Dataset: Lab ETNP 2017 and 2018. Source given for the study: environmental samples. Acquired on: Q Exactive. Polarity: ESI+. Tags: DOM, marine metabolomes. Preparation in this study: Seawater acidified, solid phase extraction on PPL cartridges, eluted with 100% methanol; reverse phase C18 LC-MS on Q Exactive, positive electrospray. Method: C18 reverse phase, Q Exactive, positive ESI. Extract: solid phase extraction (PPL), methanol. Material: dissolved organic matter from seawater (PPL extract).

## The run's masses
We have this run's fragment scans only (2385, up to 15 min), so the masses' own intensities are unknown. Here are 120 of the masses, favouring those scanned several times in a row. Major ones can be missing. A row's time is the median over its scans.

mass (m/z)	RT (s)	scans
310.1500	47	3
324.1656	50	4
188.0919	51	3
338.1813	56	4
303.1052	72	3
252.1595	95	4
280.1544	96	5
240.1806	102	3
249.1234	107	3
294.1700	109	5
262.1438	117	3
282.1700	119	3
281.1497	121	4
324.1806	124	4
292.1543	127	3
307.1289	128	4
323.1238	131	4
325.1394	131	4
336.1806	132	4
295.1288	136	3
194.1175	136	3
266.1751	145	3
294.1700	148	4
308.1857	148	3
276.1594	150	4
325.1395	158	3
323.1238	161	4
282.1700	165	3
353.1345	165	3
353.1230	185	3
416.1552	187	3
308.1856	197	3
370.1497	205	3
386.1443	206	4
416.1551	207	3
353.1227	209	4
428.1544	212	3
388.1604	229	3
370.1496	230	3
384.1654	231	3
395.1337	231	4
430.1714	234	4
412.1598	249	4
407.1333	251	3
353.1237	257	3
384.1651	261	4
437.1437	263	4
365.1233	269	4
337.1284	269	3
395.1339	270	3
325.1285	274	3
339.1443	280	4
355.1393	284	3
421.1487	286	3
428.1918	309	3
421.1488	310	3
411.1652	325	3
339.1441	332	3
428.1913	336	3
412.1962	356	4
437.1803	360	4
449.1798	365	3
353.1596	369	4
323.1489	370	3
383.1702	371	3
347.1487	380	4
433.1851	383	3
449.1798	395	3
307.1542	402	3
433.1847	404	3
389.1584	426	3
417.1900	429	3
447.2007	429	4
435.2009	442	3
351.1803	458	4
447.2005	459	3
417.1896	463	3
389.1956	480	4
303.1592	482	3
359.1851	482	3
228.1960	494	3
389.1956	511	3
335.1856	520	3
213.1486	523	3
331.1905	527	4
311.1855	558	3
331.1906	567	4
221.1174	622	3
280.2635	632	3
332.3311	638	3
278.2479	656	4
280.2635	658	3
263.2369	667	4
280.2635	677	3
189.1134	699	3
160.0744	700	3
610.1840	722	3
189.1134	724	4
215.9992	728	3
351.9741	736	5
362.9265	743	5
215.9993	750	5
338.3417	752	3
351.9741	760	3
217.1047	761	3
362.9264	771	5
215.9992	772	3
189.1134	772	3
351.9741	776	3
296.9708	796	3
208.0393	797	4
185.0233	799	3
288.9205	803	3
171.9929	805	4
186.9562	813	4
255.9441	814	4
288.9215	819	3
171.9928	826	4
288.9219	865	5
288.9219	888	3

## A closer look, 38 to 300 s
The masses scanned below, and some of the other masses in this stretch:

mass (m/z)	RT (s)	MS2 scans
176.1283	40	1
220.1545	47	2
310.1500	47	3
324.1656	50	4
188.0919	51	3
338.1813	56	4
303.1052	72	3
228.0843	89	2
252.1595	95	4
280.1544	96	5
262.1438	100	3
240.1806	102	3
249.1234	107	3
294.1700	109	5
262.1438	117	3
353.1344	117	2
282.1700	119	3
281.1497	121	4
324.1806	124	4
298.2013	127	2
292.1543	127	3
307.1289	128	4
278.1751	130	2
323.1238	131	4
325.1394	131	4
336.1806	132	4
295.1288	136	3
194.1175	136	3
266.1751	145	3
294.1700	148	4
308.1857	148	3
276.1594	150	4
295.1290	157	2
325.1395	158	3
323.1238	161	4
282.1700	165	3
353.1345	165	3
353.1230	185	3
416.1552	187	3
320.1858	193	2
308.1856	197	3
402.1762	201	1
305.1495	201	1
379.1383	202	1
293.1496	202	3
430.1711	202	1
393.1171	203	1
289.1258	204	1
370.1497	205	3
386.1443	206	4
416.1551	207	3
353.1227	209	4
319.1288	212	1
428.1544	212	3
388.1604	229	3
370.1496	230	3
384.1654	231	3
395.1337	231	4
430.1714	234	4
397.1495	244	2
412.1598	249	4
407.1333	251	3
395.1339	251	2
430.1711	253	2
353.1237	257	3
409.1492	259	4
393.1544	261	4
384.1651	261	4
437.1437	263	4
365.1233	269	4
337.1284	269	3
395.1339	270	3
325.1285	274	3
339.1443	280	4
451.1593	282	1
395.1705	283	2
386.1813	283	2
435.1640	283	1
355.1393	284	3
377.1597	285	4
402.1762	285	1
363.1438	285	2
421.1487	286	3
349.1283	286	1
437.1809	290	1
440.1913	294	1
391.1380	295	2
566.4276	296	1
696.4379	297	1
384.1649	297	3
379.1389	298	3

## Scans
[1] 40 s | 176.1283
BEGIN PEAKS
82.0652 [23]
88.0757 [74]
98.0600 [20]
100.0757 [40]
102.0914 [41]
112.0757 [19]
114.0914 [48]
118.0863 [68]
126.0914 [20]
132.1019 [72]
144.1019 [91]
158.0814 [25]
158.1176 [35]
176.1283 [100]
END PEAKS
Ion C8H18NO3+, likely [M+H]+ of C8H17NO3; structure open. (p = 0.85).
Assigned peaks: 82.0652 = C5H8N+; 88.0757 = C4H10NO+ (C4H8O2 lost); 98.0600 = C5H8NO+; 100.0757 = C5H10NO+ (C3H8O2 lost); 102.0914 = C5H12NO+ (C3H6O2 lost); 112.0757 = C6H10NO+; 114.0914 = C6H12NO+ (C2H6O2 lost); 118.0863 = C5H12NO2+ (C3H6O lost); 126.0914 = C7H12NO+; 132.1019 = C6H14NO2+ (C2H4O lost); 144.1019 = C7H14NO2+ (CH4O lost); 158.1176 = C8H16NO2+ (H2O lost); 176.1283 = C8H18NO3+ (precursor)

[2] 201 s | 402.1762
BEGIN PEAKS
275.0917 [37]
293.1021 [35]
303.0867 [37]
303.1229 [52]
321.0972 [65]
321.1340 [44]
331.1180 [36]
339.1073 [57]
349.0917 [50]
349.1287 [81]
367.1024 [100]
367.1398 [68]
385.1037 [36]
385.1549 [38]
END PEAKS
Ion C18H28NO9+, likely [M+NH4]+ of C18H24O9; structure open. (p = 0.98).
Assigned peaks: 275.0917 = C15H15O5+; 293.1021 = C15H17O6+; 303.0867 = C16H15O6+; 303.1229 = C17H19O5+; 321.0972 = C16H17O7+; 321.1340 = C17H21O6+; 331.1180 = C18H19O6+; 339.1073 = C16H19O8+; 349.1287 = C18H21O7+ (2 H2O + NH3 lost); 367.1398 = C18H23O8+ (H2O + NH3 lost)

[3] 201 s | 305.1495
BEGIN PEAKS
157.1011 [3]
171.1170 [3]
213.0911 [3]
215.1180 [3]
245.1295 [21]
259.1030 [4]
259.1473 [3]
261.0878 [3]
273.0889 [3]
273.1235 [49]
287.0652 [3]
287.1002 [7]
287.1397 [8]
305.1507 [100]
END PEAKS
Ion C16H21N2O4+, likely [M+H]+ of C16H20N2O4; structure open. A better scan would help confirm this. (p = 0.74).
Possible structures for C16H20N2O4 [M+H]+ (probability): Tomaymycin, CC=C1CC2C(OC)Nc3cc(O)c(OC)cc3C(=O)N2C1 (0.31); CCC1C(=O)NC(C=C2NC(=O)C(CCC(=O)O)=C2C)=C1C (0.07); none of these (0.62)
Assigned peaks: 157.1011 = C12H13+; 171.1170 = C13H15+; 213.0911 = C14H13O2+ (C2H8N2O2 lost); 215.1180 = C13H15N2O+ (C3H6O3 lost); 245.1295 = C14H17N2O2+ (C2H4O2 lost); 261.0878 = C13H13N2O4+ (C3H8 lost); 273.1235 = C15H17N2O3+ (CH4O lost); 287.1397 = C16H19N2O3+ (H2O lost); 305.1507 = C16H21N2O4+ (precursor)

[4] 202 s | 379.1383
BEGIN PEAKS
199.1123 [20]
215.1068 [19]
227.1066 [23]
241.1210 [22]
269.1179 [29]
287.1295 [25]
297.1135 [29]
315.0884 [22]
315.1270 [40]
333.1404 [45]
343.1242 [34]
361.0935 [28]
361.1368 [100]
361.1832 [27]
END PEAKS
No formula scored well. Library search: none.

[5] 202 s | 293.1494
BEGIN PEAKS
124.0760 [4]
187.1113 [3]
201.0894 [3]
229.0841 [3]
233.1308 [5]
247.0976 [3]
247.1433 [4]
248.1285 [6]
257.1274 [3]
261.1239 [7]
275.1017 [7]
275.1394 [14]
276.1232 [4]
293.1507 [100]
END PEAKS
Ion C15H21N2O4+, likely [M+H]+ of C15H20N2O4; structure open. (p = 0.73).
Possible structures for C15H20N2O4 [M+H]+ (probability): Bripiodionen, CC(C)C1OC(=C2C(=O)C(CC(N)=O)N=C2O)C=CC1C (0.06); Epiderstatin, CC1CC(C)C(O)=NC1=CC(=O)CC1CC(=O)N=C(O)C1 (0.05); none of these (0.89)
Assigned peaks: 124.0760 = C7H10NO+; 187.1113 = C13H15O+; 247.0976 = C14H15O4+ (CH6N2 lost); 247.1433 = C14H19N2O2+ (CH2O2 lost); 248.1285 = C14H18NO3+ (CH3NO lost); 261.1239 = C14H17N2O3+ (CH4O lost); 275.1394 = C15H19N2O3+ (H2O lost); 276.1232 = C15H18NO4+ (NH3 lost); 293.1507 = C15H21N2O4+ (precursor)

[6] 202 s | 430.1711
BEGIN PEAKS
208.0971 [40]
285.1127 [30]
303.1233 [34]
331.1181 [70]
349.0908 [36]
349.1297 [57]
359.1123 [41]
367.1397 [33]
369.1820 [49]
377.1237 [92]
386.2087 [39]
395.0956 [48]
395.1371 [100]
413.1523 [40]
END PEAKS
Composition C19H28NO10+; not identified further. (p = 1.00).
Assigned peaks: 208.0971 = C11H14NO3+; 285.1127 = C17H17O4+; 303.1233 = C17H19O5+; 331.1181 = C18H19O6+; 349.0908 = C17H17O8+; 359.1123 = C19H19O7+; 367.1397 = C18H23O8+ (CH5NO2 lost); 377.1237 = C19H21O8+ (2 H2O + NH3 lost)

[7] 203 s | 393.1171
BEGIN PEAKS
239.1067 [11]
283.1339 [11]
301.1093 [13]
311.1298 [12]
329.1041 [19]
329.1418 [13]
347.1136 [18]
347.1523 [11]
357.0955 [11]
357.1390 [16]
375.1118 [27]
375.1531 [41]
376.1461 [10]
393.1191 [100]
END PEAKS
Tentative composition C19H21O9+. Another ion of the same compound would help confirm this.

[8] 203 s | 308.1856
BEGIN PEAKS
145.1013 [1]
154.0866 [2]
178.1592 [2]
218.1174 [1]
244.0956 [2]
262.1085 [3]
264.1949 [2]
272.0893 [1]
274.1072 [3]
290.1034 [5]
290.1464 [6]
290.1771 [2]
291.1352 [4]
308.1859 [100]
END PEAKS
Composition C17H26NO4+; not identified further. A better scan would help confirm this.

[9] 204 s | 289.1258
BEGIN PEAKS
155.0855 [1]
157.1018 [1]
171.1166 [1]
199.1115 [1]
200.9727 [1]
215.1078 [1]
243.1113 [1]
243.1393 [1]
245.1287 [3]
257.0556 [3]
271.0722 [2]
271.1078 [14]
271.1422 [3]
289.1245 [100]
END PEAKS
Composition C11H22NaO7+; not identified further. Another ion of the same compound would help confirm this.

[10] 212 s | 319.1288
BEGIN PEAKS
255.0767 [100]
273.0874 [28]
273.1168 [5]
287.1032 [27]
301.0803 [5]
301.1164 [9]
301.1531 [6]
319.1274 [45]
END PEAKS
Tentative composition C16H19N2O5+. (p = 0.72).
Assigned peaks: 255.0767 = C14H11N2O3+; 273.0874 = C14H13N2O4+ (C2H6O lost); 287.1032 = C15H15N2O4+ (CH4O lost); 319.1274 = C16H19N2O5+ (precursor)

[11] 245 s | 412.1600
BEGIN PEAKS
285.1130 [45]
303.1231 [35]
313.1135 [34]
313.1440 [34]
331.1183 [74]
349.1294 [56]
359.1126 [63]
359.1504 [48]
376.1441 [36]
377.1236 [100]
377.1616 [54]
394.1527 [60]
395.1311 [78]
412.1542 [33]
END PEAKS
Tentative composition C19H26NO9+. Another ion of the same compound would help confirm this. (p = 0.88).
Assigned peaks: 285.1130 = C17H17O4+; 303.1231 = C17H19O5+; 331.1183 = C18H19O6+; 349.1294 = C18H21O7+ (CH5NO2 lost); 359.1126 = C19H19O7+ (2 H2O + NH3 lost); 377.1236 = C19H21O8+ (H2O + NH3 lost)

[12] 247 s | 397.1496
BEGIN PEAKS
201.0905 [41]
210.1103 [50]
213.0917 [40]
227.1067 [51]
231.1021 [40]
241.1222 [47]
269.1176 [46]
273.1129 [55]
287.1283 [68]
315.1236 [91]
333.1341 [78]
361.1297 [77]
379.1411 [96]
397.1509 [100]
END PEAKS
Ion C19H25O9+, likely [M+H]+ of C19H24O9; structure open. (p = 0.97).
Assigned peaks: 201.0905 = C13H13O2+; 213.0917 = C14H13O2+; 227.1067 = C15H15O2+; 231.1021 = C14H15O3+; 241.1222 = C16H17O2+; 269.1176 = C17H17O3+; 273.1129 = C16H17O4+; 287.1283 = C17H19O4+; 315.1236 = C18H19O5+; 333.1341 = C18H21O6+ (CH2O2 + H2O lost); 361.1297 = C19H21O7+ (2 H2O lost); 397.1509 = C19H25O9+ (precursor)

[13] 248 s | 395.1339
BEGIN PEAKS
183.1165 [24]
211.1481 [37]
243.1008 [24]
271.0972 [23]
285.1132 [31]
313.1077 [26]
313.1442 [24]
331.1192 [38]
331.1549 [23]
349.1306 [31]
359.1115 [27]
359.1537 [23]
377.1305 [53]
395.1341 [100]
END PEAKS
Ion C19H23O9+, likely [M+H]+ of C19H22O9; structure open. (p = 0.88).
Assigned peaks: 183.1165 = C14H15+; 211.1481 = C16H19+; 243.1008 = C15H15O3+; 271.0972 = C16H15O4+; 285.1132 = C17H17O4+; 313.1077 = C18H17O5+; 359.1115 = C19H19O7+ (2 H2O lost); 395.1341 = C19H23O9+ (precursor)

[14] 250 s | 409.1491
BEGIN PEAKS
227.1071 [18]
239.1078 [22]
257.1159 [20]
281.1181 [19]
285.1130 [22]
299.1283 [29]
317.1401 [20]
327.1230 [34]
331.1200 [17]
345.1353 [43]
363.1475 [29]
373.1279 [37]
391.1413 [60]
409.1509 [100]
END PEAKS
Composition C20H25O9+; not identified further. (p = 1.00). Class: Prenol lipids.
Assigned peaks: 227.1071 = C15H15O2+; 239.1078 = C16H15O2+; 281.1181 = C18H17O3+; 285.1130 = C17H17O4+; 299.1283 = C18H19O4+; 327.1230 = C19H19O5+; 373.1279 = C20H21O7+ (2 H2O lost); 409.1509 = C20H25O9+ (precursor)

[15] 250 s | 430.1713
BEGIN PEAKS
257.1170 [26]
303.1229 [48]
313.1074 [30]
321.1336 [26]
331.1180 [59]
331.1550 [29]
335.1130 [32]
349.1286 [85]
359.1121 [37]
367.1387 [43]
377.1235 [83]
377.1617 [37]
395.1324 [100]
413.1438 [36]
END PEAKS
Ion C19H28NO10+, likely [M+NH4]+ of C19H24O10; structure open. (p = 0.97).
Assigned peaks: 257.1170 = C16H17O3+; 303.1229 = C17H19O5+; 313.1074 = C18H17O5+; 321.1336 = C17H21O6+; 331.1180 = C18H19O6+; 335.1130 = C17H19O7+; 349.1286 = C18H21O7+; 359.1121 = C19H19O7+; 367.1387 = C18H23O8+ (CH5NO2 lost); 377.1235 = C19H21O8+ (2 H2O + NH3 lost); 413.1438 = C19H25O10+ (NH3 lost)

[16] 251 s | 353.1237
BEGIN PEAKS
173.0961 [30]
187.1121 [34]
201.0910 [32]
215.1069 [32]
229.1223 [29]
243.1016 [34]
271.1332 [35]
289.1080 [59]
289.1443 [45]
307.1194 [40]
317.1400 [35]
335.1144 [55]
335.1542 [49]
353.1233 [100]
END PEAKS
Ion C17H21O8+, likely [M+H]+ of C17H20O8; structure open. (p = 0.89).
Assigned peaks: 173.0961 = C12H13O+; 187.1121 = C13H15O+; 201.0910 = C13H13O2+; 215.1069 = C14H15O2+; 229.1223 = C15H17O2+; 243.1016 = C15H15O3+; 289.1080 = C16H17O5+ (CH2O2 + H2O lost); 353.1233 = C17H21O8+ (precursor)

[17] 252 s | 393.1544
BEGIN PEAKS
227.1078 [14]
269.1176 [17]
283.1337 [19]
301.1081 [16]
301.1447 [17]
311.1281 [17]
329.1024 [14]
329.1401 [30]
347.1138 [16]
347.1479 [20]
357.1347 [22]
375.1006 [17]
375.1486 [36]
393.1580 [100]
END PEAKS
Losses from the precursor: 2 H2O to 357.1347, C2H6O to 347.1138. No formula scored well. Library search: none.

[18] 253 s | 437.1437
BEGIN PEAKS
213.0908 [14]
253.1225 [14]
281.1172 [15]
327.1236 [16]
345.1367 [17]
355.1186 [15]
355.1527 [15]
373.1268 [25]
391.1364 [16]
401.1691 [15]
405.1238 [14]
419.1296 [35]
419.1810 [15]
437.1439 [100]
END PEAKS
Tentative composition C21H25O10+. A better scan would help confirm this. (p = 0.87).
Assigned peaks: 213.0908 = C14H13O2+; 253.1225 = C17H17O2+; 281.1172 = C18H17O3+; 327.1236 = C19H19O5+; 355.1186 = C20H19O6+; 437.1439 = C21H25O10+ (precursor)

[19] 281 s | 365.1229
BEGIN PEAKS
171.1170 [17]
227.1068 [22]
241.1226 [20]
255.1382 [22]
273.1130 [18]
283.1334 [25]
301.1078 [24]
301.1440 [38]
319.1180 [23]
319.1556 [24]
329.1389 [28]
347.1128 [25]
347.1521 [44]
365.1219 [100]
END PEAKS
Tentative composition C18H21O8+. A better scan would help confirm this. (p = 0.69).
Assigned peaks: 171.1170 = C13H15+; 227.1068 = C15H15O2+; 241.1226 = C16H17O2+; 273.1130 = C16H17O4+ (C2H4O4 lost); 301.1078 = C17H17O5+ (CH2O2 + H2O lost); 319.1180 = C17H19O6+ (CH2O2 lost); 347.1128 = C18H19O7+ (H2O lost); 365.1219 = C18H21O8+ (precursor)

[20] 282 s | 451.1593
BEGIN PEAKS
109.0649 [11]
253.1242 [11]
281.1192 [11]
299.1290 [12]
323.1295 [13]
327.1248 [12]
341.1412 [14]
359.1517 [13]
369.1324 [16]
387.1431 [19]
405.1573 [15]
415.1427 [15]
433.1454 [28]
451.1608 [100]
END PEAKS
Ion C22H27O10+, likely [M+H]+ of C22H26O10; structure open.

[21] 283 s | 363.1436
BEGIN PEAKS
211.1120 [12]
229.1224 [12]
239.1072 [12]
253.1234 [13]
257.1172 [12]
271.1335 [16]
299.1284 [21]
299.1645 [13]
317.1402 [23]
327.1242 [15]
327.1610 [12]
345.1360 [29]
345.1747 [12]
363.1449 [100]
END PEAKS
Ion C19H23O7+, likely [M+H]+ of C19H22O7; structure open. (p = 0.87).
Assigned peaks: 211.1120 = C15H15O+; 229.1224 = C15H17O2+; 239.1072 = C16H15O2+; 253.1234 = C17H17O2+; 257.1172 = C16H17O3+; 271.1335 = C17H19O3+ (C2H4O4 lost); 299.1284 = C18H19O4+ (CH2O2 + H2O lost); 363.1449 = C19H23O7+ (precursor)

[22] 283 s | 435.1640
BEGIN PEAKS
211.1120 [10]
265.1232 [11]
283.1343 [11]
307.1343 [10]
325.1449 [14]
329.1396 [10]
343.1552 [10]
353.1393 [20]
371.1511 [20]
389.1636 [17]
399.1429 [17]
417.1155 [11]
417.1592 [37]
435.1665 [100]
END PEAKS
Ion C22H27O9+, likely [M+H]+ of C22H26O9; structure open. (p = 0.71).
Assigned peaks: 211.1120 = C15H15O+; 265.1232 = C18H17O2+; 329.1396 = C19H21O5+; 343.1552 = C20H23O5+ (C2H4O4 lost); 353.1393 = C21H21O5+; 399.1429 = C22H23O7+ (2 H2O lost); 435.1665 = C22H27O9+ (precursor)

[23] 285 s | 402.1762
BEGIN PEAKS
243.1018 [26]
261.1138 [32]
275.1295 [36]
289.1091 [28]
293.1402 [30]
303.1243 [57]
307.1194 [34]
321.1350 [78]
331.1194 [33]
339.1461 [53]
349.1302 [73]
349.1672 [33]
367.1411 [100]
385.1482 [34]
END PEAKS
Composition C18H28NO9+; not identified further. A better scan would help confirm this.

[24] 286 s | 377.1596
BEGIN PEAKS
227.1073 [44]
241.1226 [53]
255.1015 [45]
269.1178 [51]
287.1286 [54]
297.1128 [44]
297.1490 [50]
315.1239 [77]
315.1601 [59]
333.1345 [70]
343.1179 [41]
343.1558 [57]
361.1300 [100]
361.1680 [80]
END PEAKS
Composition C20H25O7+; not identified further. (p = 0.96).
Assigned peaks: 227.1073 = C15H15O2+; 241.1226 = C16H17O2+; 255.1015 = C16H15O3+; 269.1178 = C17H17O3+; 287.1286 = C17H19O4+ (C3H6O3 lost); 297.1128 = C18H17O4+; 297.1490 = C19H21O3+ (CH4O4 lost); 315.1239 = C18H19O5+ (C2H6O2 lost); 315.1601 = C19H23O4+ (CH2O3 lost); 333.1345 = C18H21O6+ (C2H4O lost); 343.1179 = C19H19O6+

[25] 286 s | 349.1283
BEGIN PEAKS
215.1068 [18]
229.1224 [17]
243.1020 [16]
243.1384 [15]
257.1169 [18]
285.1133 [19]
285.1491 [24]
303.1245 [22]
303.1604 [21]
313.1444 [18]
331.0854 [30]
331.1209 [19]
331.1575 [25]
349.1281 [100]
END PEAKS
Tentative composition C18H21O7+. (p = 0.79).
Assigned peaks: 215.1068 = C14H15O2+; 229.1224 = C15H17O2+; 243.1020 = C15H15O3+; 243.1384 = C16H19O2+; 257.1169 = C16H17O3+ (C2H4O4 lost); 285.1133 = C17H17O4+ (CH2O2 + H2O lost); 349.1281 = C18H21O7+ (precursor)

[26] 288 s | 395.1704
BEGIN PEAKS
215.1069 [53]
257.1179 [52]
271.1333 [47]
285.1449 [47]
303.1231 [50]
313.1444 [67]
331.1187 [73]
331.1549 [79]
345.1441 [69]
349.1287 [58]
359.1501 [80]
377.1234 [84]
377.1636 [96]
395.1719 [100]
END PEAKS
Ion C20H27O8+, likely [M+H]+ of C20H26O8; structure open. (p = 0.94).
Assigned peaks: 215.1069 = C14H15O2+; 257.1179 = C16H17O3+; 271.1333 = C17H19O3+; 303.1231 = C17H19O5+ (C3H8O3 lost); 313.1444 = C19H21O4+; 331.1187 = C18H19O6+; 331.1549 = C19H23O5+ (CH2O2 + H2O lost); 349.1287 = C18H21O7+ (C2H6O lost); 359.1501 = C20H23O6+ (2 H2O lost); 395.1719 = C20H27O8+ (precursor)

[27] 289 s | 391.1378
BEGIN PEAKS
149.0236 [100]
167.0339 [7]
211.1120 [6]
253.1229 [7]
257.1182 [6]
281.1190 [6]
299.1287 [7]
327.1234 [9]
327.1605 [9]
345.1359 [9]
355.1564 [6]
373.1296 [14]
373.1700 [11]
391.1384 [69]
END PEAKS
Tentative composition C20H23O8+. Another ion of the same compound would help confirm this. (p = 0.83).
Assigned peaks: 149.0236 = C8H5O3+; 167.0339 = C8H7O4+; 211.1120 = C15H15O+; 253.1229 = C17H17O2+; 257.1182 = C16H17O3+; 299.1287 = C18H19O4+ (C2H4O4 lost); 327.1234 = C19H19O5+ (CH2O2 + H2O lost); 373.1296 = C20H21O7+ (H2O lost); 391.1384 = C20H23O8+ (precursor)

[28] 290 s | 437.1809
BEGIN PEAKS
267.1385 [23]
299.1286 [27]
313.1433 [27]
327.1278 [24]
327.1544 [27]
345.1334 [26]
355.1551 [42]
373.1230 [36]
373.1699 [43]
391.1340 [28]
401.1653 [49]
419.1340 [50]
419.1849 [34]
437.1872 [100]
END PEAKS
Ion C22H29O9+, likely [M+H]+ of C22H28O9; structure open. A better scan would help confirm this. (p = 0.83).
Assigned peaks: 267.1385 = C18H19O2+; 299.1286 = C18H19O4+; 313.1433 = C19H21O4+; 345.1334 = C19H21O6+ (C3H8O3 lost); 355.1551 = C21H23O5+

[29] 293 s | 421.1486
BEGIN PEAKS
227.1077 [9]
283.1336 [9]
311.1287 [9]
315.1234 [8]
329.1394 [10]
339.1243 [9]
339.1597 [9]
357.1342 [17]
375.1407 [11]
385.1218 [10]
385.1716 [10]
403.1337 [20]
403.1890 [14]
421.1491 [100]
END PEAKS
Tentative composition C21H25O9+. A better scan would help confirm this. (p = 0.78).
Assigned peaks: 227.1077 = C15H15O2+; 283.1336 = C18H19O3+; 311.1287 = C19H19O4+; 315.1234 = C18H19O5+; 329.1394 = C19H21O5+ (C2H4O4 lost); 357.1342 = C20H21O6+ (CH2O2 + H2O lost); 421.1491 = C21H25O9+ (precursor)

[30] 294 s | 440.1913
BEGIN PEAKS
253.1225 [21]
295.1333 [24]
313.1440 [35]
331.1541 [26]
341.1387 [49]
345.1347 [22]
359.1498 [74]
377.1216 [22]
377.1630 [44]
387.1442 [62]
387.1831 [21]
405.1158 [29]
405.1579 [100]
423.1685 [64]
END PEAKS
Ion C21H30NO9+, likely [M+NH4]+ of C21H26O9; structure open. (p = 0.92).
Assigned peaks: 295.1333 = C19H19O3+; 313.1440 = C19H21O4+; 331.1541 = C19H23O5+; 341.1387 = C20H21O5+; 345.1347 = C19H21O6+; 359.1498 = C20H23O6+; 387.1442 = C21H23O7+ (2 H2O + NH3 lost)

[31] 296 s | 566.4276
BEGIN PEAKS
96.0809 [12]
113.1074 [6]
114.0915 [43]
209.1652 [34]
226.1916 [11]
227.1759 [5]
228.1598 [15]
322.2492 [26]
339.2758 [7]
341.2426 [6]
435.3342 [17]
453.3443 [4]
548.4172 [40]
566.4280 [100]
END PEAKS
[M+H]+ of C30H55N5O5; best candidate, uncertain: O=C1CCCCCNC(=O)CCCCCNC(=O)CCCCCNC(=O)CCCCCNC(=O)CCCCCN1. (p = 0.58).
Possible structures for C30H55N5O5 [M+H]+ (probability): O=C1CCCCCNC(=O)CCCCCNC(=O)CCCCCNC(=O)CCCCCNC(=O)CCCCCN1 (0.58); none of these (0.42)
Assigned peaks: 96.0809 = C6H10N+; 113.1074 = C6H13N2+; 114.0915 = C6H12NO+; 209.1652 = C12H21N2O+; 226.1916 = C12H24N3O+; 227.1759 = C12H23N2O2+; 228.1598 = C12H22NO3+; 322.2492 = C18H32N3O2+; 339.2758 = C18H35N4O2+; 435.3342 = C24H43N4O3+; 453.3443 = C24H45N4O4+; 548.4172 = C30H54N5O4+ (H2O lost); 566.4280 = C30H56N5O5+ (precursor)

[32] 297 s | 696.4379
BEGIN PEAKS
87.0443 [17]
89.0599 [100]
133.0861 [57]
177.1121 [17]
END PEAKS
Likely HO-PEG15-OH, OCCOCCOCCOCCOCCOCCOCCOCCOCCOCCOCCOCCOCCOCCOCCO (C30H62O16, [M+NH4]+). (p = 0.89).
Possible structures for C30H62O16 [M+NH4]+ (probability): HO-PEG15-OH, OCCOCCOCCOCCOCCOCCOCCOCCOCCOCCOCCOCCOCCOCCOCCO (0.89); none of these (0.11)
Assigned peaks: 87.0443 = C4H7O2+; 89.0599 = C4H9O2+ from *CCOCCO; 133.0861 = C6H13O3+ from *CCOCCOCCO; 177.1121 = C8H17O4+ from *CCOCCOCCOCCO

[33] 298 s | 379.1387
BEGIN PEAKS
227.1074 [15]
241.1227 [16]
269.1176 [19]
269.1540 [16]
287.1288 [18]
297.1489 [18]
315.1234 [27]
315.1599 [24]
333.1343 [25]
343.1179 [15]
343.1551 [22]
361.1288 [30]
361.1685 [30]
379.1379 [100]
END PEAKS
Composition C19H23O8+; not identified further. (p = 0.98).
Assigned peaks: 227.1074 = C15H15O2+; 241.1227 = C16H17O2+; 269.1176 = C17H17O3+; 287.1288 = C17H19O4+ (C2H4O4 lost); 315.1234 = C18H19O5+ (CH2O2 + H2O lost); 333.1343 = C18H21O6+ (CH2O2 lost); 343.1179 = C19H19O6+ (2 H2O lost); 361.1288 = C19H21O7+ (H2O lost); 379.1379 = C19H23O8+ (precursor)

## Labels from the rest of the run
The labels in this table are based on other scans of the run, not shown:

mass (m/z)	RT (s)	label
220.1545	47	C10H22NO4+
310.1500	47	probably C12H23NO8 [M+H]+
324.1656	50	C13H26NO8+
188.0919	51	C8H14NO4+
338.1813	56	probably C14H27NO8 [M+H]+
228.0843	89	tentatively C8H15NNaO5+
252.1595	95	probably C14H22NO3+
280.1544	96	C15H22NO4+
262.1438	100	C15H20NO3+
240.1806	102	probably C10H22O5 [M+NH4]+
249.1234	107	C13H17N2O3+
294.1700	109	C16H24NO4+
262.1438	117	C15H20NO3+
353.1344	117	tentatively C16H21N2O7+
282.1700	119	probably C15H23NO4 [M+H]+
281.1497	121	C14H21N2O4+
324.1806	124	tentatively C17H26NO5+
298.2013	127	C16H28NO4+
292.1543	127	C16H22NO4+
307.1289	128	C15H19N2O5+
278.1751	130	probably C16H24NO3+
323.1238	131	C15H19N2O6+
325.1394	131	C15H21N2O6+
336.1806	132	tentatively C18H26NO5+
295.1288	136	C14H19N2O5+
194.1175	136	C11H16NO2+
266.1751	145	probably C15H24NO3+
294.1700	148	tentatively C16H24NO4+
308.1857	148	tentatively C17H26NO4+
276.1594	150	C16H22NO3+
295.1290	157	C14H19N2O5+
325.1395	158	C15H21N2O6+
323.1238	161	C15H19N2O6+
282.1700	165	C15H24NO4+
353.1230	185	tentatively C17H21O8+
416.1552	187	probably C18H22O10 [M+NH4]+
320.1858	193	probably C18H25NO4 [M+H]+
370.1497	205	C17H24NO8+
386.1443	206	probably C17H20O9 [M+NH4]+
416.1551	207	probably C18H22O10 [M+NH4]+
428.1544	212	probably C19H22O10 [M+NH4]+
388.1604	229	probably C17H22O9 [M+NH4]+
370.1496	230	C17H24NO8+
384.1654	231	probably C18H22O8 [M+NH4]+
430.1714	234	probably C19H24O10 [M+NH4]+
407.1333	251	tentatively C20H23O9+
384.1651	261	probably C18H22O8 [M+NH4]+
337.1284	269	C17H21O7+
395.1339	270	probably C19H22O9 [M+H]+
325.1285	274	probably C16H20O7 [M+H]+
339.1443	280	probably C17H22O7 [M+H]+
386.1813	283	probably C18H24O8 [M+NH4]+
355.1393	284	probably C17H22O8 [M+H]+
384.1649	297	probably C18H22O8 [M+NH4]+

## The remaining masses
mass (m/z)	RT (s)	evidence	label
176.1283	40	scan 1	probably C8H17NO3 [M+H]+
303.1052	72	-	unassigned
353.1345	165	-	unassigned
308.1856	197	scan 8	probably C17H26NO4+
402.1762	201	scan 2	probably C18H24O9 [M+NH4]+
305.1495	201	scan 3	probably C16H20N2O4 [M+H]+
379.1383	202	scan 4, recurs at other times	unassigned (perhaps background, or a peak's tail)
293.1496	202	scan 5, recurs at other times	probably C15H20N2O4 [M+H]+ (perhaps background, or a peak's tail)
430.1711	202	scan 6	C19H28NO10+
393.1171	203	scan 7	tentatively C19H21O9+
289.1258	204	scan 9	probably C11H22NaO7+
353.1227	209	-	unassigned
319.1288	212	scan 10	tentatively C16H19N2O5+
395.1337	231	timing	probably [M+H-H2O]+ of the molecule that gives 430.1714 (C19H24O10)
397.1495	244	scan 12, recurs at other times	probably C19H24O9 [M+H]+ (perhaps background, or a peak's tail)
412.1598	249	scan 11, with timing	probably [M+NH4]+ of the molecule that gives 395.1339 (C19H22O9)
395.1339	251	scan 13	probably C19H22O9 [M+H]+
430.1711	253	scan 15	probably C19H24O10 [M+NH4]+
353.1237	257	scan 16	probably C17H20O8 [M+H]+
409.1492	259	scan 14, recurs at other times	C20H25O9+ (perhaps background, or a peak's tail)
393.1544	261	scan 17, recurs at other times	unassigned (perhaps background, or a peak's tail)
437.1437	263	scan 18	tentatively C21H25O10+
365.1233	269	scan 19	tentatively C18H21O8+
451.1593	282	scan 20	probably C22H26O10 [M+H]+
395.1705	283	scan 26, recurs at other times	probably C20H26O8 [M+H]+ (perhaps background, or a peak's tail)
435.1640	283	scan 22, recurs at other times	probably C22H26O9 [M+H]+ (perhaps background, or a peak's tail)
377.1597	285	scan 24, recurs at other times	C20H25O7+ (perhaps background, or a peak's tail)
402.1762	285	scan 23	probably C18H28NO9+
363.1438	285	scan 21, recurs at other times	probably C19H22O7 [M+H]+ (perhaps background, or a peak's tail)
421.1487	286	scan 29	tentatively C21H25O9+
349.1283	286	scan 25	tentatively C18H21O7+
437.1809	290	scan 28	probably C22H28O9 [M+H]+
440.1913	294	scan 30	probably C21H26O9 [M+NH4]+
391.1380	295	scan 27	tentatively C20H23O8+
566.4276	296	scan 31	tentatively O=C1CCCCCNC(=O)CCCCCNC(=O)CCCCCNC(=O)CCCCCNC(=O)CCCCCN1, C30H55N5O5 [M+H]+, usually a lab contaminant
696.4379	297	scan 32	likely HO-PEG15-OH, C30H62O16 [M+NH4]+, usually a lab contaminant
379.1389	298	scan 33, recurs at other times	C19H23O8+ (perhaps background, or a peak's tail)

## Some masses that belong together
- At 234 s, 2 masses probably come from one molecule, C19H24O10: 430.1714 [M+NH4]+ and 395.1337 [M+H-H2O]+.
- At 251 s, 2 masses probably come from one molecule, C19H22O9: 395.1339 [M+H]+ and 412.1598 [M+NH4]+.